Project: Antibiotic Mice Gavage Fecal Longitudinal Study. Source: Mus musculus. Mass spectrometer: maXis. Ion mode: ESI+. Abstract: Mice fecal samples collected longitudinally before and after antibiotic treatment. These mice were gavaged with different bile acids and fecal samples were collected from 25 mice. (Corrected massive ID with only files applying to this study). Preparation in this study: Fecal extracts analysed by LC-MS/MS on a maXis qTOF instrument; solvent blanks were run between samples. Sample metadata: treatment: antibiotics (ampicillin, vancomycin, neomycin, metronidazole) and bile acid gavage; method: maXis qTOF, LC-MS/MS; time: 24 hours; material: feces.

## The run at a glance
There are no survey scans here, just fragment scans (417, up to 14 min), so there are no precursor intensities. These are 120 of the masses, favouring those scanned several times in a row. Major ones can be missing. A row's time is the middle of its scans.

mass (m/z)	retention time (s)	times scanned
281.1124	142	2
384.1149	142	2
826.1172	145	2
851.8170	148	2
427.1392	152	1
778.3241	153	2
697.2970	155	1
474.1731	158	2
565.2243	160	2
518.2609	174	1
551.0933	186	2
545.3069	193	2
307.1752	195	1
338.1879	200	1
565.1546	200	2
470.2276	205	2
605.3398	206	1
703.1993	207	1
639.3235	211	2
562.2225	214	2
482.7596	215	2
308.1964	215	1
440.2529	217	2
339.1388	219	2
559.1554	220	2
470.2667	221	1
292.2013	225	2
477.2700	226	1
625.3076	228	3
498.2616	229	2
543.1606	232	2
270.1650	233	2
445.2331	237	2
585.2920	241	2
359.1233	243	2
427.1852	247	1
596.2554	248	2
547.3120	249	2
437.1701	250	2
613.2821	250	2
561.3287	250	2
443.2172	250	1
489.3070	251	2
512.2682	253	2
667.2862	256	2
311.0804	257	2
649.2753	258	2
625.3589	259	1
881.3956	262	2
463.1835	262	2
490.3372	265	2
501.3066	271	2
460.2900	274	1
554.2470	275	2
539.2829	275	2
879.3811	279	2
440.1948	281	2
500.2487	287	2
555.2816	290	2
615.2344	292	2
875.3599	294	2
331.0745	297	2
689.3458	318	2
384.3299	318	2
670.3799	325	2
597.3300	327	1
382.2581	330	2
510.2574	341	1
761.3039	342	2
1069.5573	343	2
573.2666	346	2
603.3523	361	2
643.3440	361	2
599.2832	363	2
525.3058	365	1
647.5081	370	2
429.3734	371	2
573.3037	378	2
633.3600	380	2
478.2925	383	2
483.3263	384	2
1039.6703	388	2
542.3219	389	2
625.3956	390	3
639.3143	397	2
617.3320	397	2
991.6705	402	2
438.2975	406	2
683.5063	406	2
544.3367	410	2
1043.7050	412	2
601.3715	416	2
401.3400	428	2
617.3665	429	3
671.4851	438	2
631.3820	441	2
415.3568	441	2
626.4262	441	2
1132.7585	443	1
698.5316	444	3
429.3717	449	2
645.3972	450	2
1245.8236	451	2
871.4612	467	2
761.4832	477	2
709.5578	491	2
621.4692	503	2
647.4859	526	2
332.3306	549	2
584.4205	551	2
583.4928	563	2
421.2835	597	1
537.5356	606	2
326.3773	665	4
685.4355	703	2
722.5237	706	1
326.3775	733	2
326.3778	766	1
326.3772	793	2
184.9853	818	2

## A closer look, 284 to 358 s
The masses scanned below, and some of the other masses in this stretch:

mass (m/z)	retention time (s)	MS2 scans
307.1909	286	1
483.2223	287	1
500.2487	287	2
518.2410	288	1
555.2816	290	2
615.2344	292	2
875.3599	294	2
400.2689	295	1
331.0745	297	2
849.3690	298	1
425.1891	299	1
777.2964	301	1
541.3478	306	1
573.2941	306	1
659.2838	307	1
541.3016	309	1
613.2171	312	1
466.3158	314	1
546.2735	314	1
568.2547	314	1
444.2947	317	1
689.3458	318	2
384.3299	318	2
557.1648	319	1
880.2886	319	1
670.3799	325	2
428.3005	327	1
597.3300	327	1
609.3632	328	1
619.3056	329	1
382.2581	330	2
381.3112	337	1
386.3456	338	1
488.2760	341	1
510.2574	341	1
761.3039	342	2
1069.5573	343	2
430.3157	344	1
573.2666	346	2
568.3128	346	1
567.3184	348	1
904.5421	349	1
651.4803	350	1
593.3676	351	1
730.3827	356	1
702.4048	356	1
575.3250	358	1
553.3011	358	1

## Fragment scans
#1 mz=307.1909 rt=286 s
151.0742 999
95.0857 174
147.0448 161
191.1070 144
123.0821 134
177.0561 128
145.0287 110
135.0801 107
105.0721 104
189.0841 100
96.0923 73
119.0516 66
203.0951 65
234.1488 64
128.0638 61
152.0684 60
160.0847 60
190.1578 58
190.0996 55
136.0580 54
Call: Ion formula probably C18H27O4+. Estimated probability 0.76.
Peak assignments:
- 95.0857 C7H11+
- 135.0801 C9H11O+
- 145.0287 C9H5O2+
- 147.0448 C9H7O2+
- 151.0742 C9H11O2+
- 191.1070 C12H15O2+
Structure candidates for C18H26O4 [M+H]+, most likely first:
- 5'-Carboxy-gamma-chromanol, Cc1c(O)cc2c(c1C)OC(C)(CCCC(C)C(=O)O)CC2: 29%
- other: 71%

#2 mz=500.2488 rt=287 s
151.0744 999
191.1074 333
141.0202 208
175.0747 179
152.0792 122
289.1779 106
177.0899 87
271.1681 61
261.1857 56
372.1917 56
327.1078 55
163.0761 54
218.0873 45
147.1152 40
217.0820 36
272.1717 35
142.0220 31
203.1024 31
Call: Composition C24H38NO10+; not identified further. Estimated probability 0.99.
Peak assignments:
- 151.0744 C9H11O2+
- 163.0761 C10H11O2+
- 175.0747 C11H11O2+
- 177.0899 C11H13O2+
- 191.1074 C12H15O2+
- 261.1857 C17H25O2+
- 271.1681 C18H23O2+
- 289.1779 C18H25O3+
- 327.1078 C15H19O8+

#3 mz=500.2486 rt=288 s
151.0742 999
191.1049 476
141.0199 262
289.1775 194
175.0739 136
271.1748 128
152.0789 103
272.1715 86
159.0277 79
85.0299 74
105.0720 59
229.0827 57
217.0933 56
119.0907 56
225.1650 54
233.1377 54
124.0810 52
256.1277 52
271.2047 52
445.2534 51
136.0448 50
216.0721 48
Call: Composition C24H38NO10+; not identified further. A better scan would help confirm this. Estimated probability 0.97.
Peak assignments:
- 151.0742 C9H11O2+
- 159.0277 C6H7O5+
- 216.0721 C5H14NO8+
- 233.1377 C11H21O5+
- 271.2047 C19H27O+

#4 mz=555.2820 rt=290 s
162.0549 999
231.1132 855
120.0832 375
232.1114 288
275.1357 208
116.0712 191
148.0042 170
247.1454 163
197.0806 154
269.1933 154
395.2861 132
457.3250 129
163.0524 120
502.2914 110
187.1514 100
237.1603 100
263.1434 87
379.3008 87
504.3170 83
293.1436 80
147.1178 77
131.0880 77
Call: Likely formula C29H38N4O7 ([M+H]+, ion C29H39N4O7+). A better scan would help confirm this. Estimated probability 0.78.
Peak assignments:
- 116.0712 C5H10NO2+
- 162.0549 C9H8NO2+
- 231.1132 C13H15N2O2+
- 232.1114 C17H14N+
- 237.1603 C13H21N2O2+
- 263.1434 C19H19O+
- 293.1436 C10H21N4O6+
- 379.3008 C27H39O+
Structure candidates for C29H38N4O7 [M+H]+, most likely first:
- CC(C)CC(N)C(=O)NC(C(=O)NC(Cc1ccccc1)C(=O)N1CCCC1C(=O)O)C(O)c1ccc(O)cc1 (in silico): 10%
- other: 90%

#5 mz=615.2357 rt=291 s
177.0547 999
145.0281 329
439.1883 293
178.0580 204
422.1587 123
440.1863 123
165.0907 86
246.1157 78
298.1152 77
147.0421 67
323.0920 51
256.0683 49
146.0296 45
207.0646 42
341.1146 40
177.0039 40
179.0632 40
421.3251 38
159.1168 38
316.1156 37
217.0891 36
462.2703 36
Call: Ion formula probably C34H35N2O9+. Estimated probability 0.66.
Peak assignments:
- 145.0281 C9H5O2+
- 165.0907 C10H13O2+
- 177.0547 C10H9O3+
- 207.0646 C11H11O4+
- 323.0920 C19H15O5+
- 422.1587 C24H24NO6+
- 440.1863 C28H26NO4+

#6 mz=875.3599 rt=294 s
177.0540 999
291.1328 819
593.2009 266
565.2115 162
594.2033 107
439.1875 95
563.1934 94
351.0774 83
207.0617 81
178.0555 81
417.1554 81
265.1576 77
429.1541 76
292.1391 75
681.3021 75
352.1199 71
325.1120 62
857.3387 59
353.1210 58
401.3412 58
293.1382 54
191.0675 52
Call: Ion formula probably C46H55N2O15+. Estimated probability 0.53.
Peak assignments:
- 177.0540 C10H9O3+
- 207.0617 C6H11N2O6+
- 265.1576 C19H21O+
- 291.1328 C15H19N2O4+
- 325.1120 C12H21O10+
- 353.1210 C17H21O8+
- 401.3412 C27H45O2+
- 417.1554 C22H25O8+
- 429.1541 C23H25O8+
- 565.2115 C24H37O15+
- 593.2009 C32H33O11+

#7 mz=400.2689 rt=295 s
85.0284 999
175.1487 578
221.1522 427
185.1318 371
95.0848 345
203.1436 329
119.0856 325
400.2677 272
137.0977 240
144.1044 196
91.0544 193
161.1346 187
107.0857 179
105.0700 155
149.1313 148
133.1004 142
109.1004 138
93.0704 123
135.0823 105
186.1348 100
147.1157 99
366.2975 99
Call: Composition C21H38NO6+; not identified further. A better scan would help confirm this. Estimated probability 0.95.
Peak assignments:
- 85.0284 C4H5O2+
- 91.0544 C7H7+
- 93.0704 C7H9+
- 95.0848 C7H11+
- 105.0700 C8H9+
- 107.0857 C8H11+
- 109.1004 C8H13+
- 119.0856 C9H11+
- 133.1004 C10H13+
- 147.1157 C11H15+
- 149.1313 C11H17+
- 175.1487 C13H19+
- 185.1318 C14H17+
- 203.1436 C14H19O+
- 221.1522 C14H21O2+
- 400.2677 C21H38NO6+ (precursor)

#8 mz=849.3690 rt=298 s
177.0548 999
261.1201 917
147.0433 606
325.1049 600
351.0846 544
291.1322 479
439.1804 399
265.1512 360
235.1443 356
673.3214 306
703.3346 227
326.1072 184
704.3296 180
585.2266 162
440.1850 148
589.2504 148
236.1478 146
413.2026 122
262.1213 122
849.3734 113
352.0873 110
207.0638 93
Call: Likely formula C47H52N4O11 ([M+H]+, ion C47H53N4O11+). Estimated probability 0.75.
Peak assignments:
- 147.0433 C9H7O2+
- 177.0548 C10H9O3+
- 235.1443 C13H19N2O2+
- 265.1512 C9H21N4O5+
- 291.1322 C15H19N2O4+
- 351.0846 C20H15O6+
- 585.2266 C38H33O6+
- 673.3214 C37H45N4O8+
- 704.3296 C42H46N3O7+
- 849.3734 C47H53N4O11+ (precursor)

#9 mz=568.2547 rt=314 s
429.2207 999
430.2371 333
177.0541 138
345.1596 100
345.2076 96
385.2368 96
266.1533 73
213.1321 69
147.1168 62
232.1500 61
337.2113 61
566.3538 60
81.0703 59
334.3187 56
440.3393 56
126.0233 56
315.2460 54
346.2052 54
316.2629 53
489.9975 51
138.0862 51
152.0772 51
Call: Composition C26H43NNaO9S+; not identified further. This ion alone may not settle the call.

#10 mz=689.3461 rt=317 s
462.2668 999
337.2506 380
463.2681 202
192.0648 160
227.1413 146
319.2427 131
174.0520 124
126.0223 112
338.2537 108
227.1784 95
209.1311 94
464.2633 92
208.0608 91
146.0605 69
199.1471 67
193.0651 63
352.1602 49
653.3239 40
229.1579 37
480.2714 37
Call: Ion formula probably C36H53N2O9S+. Estimated probability 0.53.
Peak assignments:
- 126.0223 C2H8NO3S+
- 146.0605 C9H8NO+
- 192.0648 C10H10NO3+
- 199.1471 C15H19+
- 208.0608 C10H10NO4+
- 227.1413 C16H19O+
- 227.1784 C17H23+
- 352.1602 C14H26NO9+
Structure candidates for C36H52N2O9S [M+H]+, most likely first:
- CC(CCC(=O)NCCS(=O)(=O)O)C1CCC2C3C(O)CC4CC(OC(=O)CC5C(=O)Nc6ccccc65)CCC4(C)C3CC(O)C12C (in silico): 16%
- other: 84%

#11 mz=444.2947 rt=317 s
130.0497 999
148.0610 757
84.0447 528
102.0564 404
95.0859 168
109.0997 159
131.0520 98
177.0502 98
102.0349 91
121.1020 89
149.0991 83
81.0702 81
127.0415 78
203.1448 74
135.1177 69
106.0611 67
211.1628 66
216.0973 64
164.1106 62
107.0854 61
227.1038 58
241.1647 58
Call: Tentatively 2-(17-carboxyheptadecanoylamino)pentanedioic acid, O=C(O)CCCCCCCCCCCCCCCCC(=O)NC(CCC(=O)O)C(=O)O or a related isomer (C23H41NO7, [M+H]+). Estimated probability 0.61. Class: Carboxylic acids and derivatives. A better scan would help confirm this.
Peak assignments:
- 81.0702 C6H9+
- 84.0447 C4H6NO+
- 95.0859 C7H11+
- 107.0854 C8H11+
- 130.0497 C5H8NO3+
- 148.0610 C5H10NO4+

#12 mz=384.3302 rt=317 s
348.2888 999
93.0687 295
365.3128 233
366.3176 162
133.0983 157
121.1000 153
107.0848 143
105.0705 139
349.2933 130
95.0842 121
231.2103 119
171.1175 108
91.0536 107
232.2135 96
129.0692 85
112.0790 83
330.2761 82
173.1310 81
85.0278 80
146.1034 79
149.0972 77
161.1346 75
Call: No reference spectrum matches. No confident formula. Fragments with one fitting formula: 171.1175 C13H15+, 129.0692 C10H9+, 107.0848 C8H11+, 105.0705 C8H9+, 91.0536 C7H7+, 85.0278 C4H5O2+.

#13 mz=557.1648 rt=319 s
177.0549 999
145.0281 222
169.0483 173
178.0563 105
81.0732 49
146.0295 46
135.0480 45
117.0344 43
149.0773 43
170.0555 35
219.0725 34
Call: Ion formula probably C28H29O12+. A better scan would help confirm this. Estimated probability 0.75.
Peak assignments:
- 145.0281 C9H5O2+
- 169.0483 C8H9O4+
- 177.0549 C10H9O3+

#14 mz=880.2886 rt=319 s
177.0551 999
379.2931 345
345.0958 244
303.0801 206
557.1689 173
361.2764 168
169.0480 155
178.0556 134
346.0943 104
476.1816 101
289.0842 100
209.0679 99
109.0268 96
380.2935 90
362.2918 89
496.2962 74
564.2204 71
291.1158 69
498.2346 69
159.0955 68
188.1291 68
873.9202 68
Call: Tentatively COc1cc(C=CC(=O)OCC2OC(COC(C)=O)(OC3OC(COC(C)=O)C(OC(C)=O)C(O)C3OC(C)=O)C(OC(=O)C=Cc3ccc(O)c(OC)c3)C2O)ccc1O or a related isomer (C40H46O21, [M+NH4]+). Estimated probability 0.61.
Peak assignments:
- 177.0551 C10H9O3+
- 289.0842 C19H13O3+
- 291.1158 C23H15+
- 345.0958 C18H17O7+
- 361.2764 C26H35N+•
- 476.1816 C28H28O7+•
- 498.2346 C24H36NO10+
- 557.1689 C21H33O17+
- 564.2204 C31H34NO9+
Structure candidates for C40H46O21 [M+NH4]+, most likely first:
- COc1cc(C=CC(=O)OCC2OC(COC(C)=O)(OC3OC(COC(C)=O)C(OC(C)=O)C(O)C3OC(C)=O)C(OC(=O)C=Cc3ccc(O)c(OC)c3)C2O)ccc1O: 10%
- COc1cc(C=CC(=O)OCC2OC(COC(C)=O)(OC3OC(COC(C)=O)C(O)C(OC(C)=O)C3OC(C)=O)C(OC(=O)C=Cc3ccc(O)c(OC)c3)C2O)ccc1O: 5%
- COc1cc(C=CC(=O)OCC2OC(COC(C)=O)(OC3OC(COC(C)=O)C(OC(C)=O)C(OC(C)=O)C3O)C(OC(=O)C=Cc3ccc(O)c(OC)c3)C2O)ccc1O: 4%
- other: 81%

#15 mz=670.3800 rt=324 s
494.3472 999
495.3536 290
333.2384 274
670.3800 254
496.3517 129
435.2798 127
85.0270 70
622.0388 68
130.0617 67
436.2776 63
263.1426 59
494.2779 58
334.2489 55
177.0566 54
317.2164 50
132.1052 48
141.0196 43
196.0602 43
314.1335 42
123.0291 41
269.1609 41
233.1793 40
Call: Likely formula C34H55NO12 ([M+H]+, ion C34H56NO12+). Estimated probability 0.84.
Peak assignments:
- 123.0291 C3H7O5+
- 196.0602 C9H10NO4+
- 263.1426 C19H19O+
- 494.3472 C28H48NO6+
- 495.3536 C25H51O9+
- 670.3800 C34H56NO12+ (precursor)
Structure candidates for C34H55NO12 [M+H]+, most likely first:
- C[N+](C)(C)CC(CC(=O)[O-])OC(=O)CCCCCCCCCCCCCCc1cc(O)cc(OC2OC(C(=O)O)C(O)C(O)C2O)c1 (in silico): 22%
- other: 78%

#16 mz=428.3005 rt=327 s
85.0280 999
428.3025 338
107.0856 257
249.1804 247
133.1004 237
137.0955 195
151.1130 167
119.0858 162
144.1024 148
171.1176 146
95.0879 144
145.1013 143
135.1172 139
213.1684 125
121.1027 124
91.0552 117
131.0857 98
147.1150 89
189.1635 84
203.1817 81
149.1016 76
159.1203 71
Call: [M+H]+ of CAR 16:2;O2, C23H41NO6 (rule-based lipid annotation). The places of the oxygens and of any double bond are not determined.
Peak assignments:
- 85.0280 C4H5O2+
- 107.0856 C8H11+
- 119.0858 C9H11+
- 131.0857 C10H11+
- 133.1004 C10H13+
- 135.1172 C10H15+
- 137.0955 C9H13O+
- 144.1024 C7H14NO2+
- 145.1013 C11H13+
- 171.1176 C13H15+
- 189.1635 C14H21+
- 428.3025 C23H42NO6+ (precursor)

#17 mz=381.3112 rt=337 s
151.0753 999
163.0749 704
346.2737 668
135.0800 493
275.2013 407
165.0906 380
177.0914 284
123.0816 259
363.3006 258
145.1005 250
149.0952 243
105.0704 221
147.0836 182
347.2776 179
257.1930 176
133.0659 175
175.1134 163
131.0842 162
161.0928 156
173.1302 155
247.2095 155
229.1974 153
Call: Ion formula probably C22H41N2O3+. Estimated probability 0.55.
Peak assignments:
- 105.0704 C8H9+
- 135.0800 C9H11O+
- 145.1005 C11H13+
- 149.0952 C10H13O+
- 151.0753 C9H11O2+
- 161.0928 C6H13N2O3+
- 163.0749 C10H11O2+
- 165.0906 C10H13O2+
- 177.0914 C11H13O2+
- 346.2737 C22H36NO2+ (loss of H2O + NH3)
- 363.3006 C22H39N2O2+ (loss of H2O)

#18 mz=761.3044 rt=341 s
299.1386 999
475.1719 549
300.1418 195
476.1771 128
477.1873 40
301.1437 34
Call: Tentatively Bilirubin glucuronide, C=CC1=C(C)C(=Cc2[nH]c(Cc3[nH]c(C=C4NC(=O)C(C)=C4C=C)c(C)c3CCC(=O)O)c(CCC(=O)OC3OC(C(=O)O)C(O)C(O)C3O)c2C)NC1=O or a related isomer (C39H44N4O12, [M+H]+). Estimated probability 0.53.
Peak assignments:
- 299.1386 C17H19N2O3+
Structure candidates for C39H44N4O12 [M+H]+, most likely first:
- Bilirubin glucuronide, C=CC1=C(C)C(=Cc2[nH]c(Cc3[nH]c(C=C4NC(=O)C(C)=C4C=C)c(C)c3CCC(=O)O)c(CCC(=O)OC3OC(C(=O)O)C(O)C(O)C3O)c2C)NC1=O: 23%
- mono(glucosyluronic acid)bilirubin, C=CC1=C(C)C(=Cc2[nH]c(Cc3[nH]c(C=C4NC(=O)C(C)=C4C=C)c(C)c3CCC(=O)OC3OC(C(=O)O)C(O)C(O)C3O)c(CCC(=O)O)c2C)NC1=O: 21%
- C=CC1=C(C)C(=Cc2[nH]c(Cc3[nH]c(C=C4NC(=O)C(C)=C4C=C)c(C)c3CCC(=O)O)c(CCC(=O)OC3C(O)C(O)OC(C(=O)O)C3O)c2C)NC1=O: 3%
- C=CC1=C(C)C(=Cc2[nH]c(Cc3[nH]c(C=C4NC(=O)C(C)=C4C=C)c(C)c3CCC(=O)O)c(CCC(=O)OC3C(O)OC(C(=O)O)C(O)C3O)c2C)NC1=O: 3%
- other: 50%

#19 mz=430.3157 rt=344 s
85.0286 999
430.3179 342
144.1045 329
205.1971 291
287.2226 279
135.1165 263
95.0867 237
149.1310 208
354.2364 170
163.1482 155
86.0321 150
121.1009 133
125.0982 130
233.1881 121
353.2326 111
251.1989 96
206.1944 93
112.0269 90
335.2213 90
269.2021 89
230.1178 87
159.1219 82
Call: Ion formula probably C23H44NO6+. Estimated probability 0.75.
Peak assignments:
- 85.0286 C4H5O2+
- 121.1009 C9H13+
- 135.1165 C10H15+
- 163.1482 C12H19+
- 230.1178 C14H16NO2+
- 251.1989 C16H27O2+
- 287.2226 C16H31O4+
- 335.2213 C20H31O4+
- 353.2326 C20H33O5+
- 430.3179 C23H44NO6+ (precursor)

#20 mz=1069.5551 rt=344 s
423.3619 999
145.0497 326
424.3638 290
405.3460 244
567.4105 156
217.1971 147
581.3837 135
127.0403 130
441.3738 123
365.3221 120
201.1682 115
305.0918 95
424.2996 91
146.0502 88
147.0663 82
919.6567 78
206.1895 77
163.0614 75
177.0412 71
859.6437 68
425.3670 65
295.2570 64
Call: [M+H]+ of C54H84O21; probably Soyasaponin bg, CC1=C(O)C(=O)CC(OC2CC(C)(C)CC3C4=CCC5C6(C)CCC(OC7OC(C(=O)O)C(O)C(O)C7OC7OC(CO)C(O)C(O)C7OC7OC(C)C(O)C(O)C7O)C(C)(CO)C6CCC5(C)C4(C)CCC23C)O1 or a near isomer. A better scan would help confirm this. Estimated probability 0.79.
Peak assignments:
- 145.0497 C6H9O4+
- 423.3619 C30H47O+
- 441.3738 C30H49O2+

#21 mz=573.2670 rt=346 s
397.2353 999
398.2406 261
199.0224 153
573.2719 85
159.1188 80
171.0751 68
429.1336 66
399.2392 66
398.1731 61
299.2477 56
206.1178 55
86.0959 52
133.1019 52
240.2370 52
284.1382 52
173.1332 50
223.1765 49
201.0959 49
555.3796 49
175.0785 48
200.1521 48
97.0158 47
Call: Ion formula probably C29H42NaO10+. Estimated probability 0.54.
Peak assignments:
- 133.1019 C10H13+
- 173.1332 C13H17+
- 199.0224 C8H7O6+
- 397.2353 C23H34NaO4+
- 573.2719 C29H42NaO10+ (precursor)

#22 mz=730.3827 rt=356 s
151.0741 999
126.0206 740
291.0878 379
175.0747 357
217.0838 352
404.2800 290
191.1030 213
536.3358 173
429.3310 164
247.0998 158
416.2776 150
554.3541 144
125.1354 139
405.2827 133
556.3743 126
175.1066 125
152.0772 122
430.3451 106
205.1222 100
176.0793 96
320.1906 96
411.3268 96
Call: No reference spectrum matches. No confident formula. Losses from the precursor: C6H8O6 to 554.3541.

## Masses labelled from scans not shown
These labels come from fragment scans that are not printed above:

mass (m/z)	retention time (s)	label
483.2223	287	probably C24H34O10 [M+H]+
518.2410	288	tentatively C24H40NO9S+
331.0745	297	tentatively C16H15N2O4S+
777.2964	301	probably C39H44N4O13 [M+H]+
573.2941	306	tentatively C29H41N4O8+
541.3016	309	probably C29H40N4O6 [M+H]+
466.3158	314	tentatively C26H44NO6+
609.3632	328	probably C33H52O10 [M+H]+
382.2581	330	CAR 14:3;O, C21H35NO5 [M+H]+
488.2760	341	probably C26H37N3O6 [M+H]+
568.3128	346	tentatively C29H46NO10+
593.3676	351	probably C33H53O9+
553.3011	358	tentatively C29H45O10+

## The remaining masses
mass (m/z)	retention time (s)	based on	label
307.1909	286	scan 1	tentatively C18H27O4+
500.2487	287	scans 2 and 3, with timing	probably [M+NH4]+ of the molecule that gives 483.2223 (C24H34O10)
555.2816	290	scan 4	probably C29H38N4O7 [M+H]+
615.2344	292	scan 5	tentatively C34H35N2O9+
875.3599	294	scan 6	tentatively C46H55N2O15+
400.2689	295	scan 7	probably C21H38NO6+
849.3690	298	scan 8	probably C47H52N4O11 [M+H]+
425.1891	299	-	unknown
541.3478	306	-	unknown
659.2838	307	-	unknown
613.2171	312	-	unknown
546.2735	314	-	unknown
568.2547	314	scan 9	probably C26H43NNaO9S+
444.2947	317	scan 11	tentatively 2-(17-carboxyheptadecanoylamino)pentanedioic acid or an isomer, C23H41NO7 [M+H]+
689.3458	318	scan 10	tentatively C36H53N2O9S+
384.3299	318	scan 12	unknown
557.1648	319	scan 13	tentatively C28H29O12+
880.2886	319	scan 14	tentatively COc1cc(C=CC(=O)OCC2OC(COC(C)=O)(OC3OC(COC(C)=O)C(OC(C)=O)C(O)C3OC(C)=O)C(OC(=O)C=Cc3ccc(O)c(OC)c3)C2O)ccc1O or an isomer, C40H46O21 [M+NH4]+
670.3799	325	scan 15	probably C34H55NO12 [M+H]+
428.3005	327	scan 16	CAR 16:2;O2, C23H41NO6 [M+H]+
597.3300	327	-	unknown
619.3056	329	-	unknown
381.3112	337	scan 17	tentatively C22H41N2O3+
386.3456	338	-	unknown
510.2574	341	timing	probably [M+Na]+ of the molecule that gives 488.2760 (C26H37N3O6)
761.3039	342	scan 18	tentatively Bilirubin glucuronide or an isomer, C39H44N4O12 [M+H]+
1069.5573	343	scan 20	likely Soyasaponin bg or an isomer, C54H84O21 [M+H]+
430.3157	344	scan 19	tentatively C23H44NO6+
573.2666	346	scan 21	tentatively C29H42NaO10+
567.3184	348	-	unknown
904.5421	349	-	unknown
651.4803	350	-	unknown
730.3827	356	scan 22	unknown
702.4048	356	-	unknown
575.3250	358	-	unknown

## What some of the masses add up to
- At 287 s, 2 masses probably come from one molecule, C24H34O10: 483.2223 [M+H]+ and 500.2487 [M+NH4]+.
- At 341 s, 2 masses probably come from one molecule, C26H37N3O6: 488.2760 [M+H]+ and 510.2574 [M+Na]+.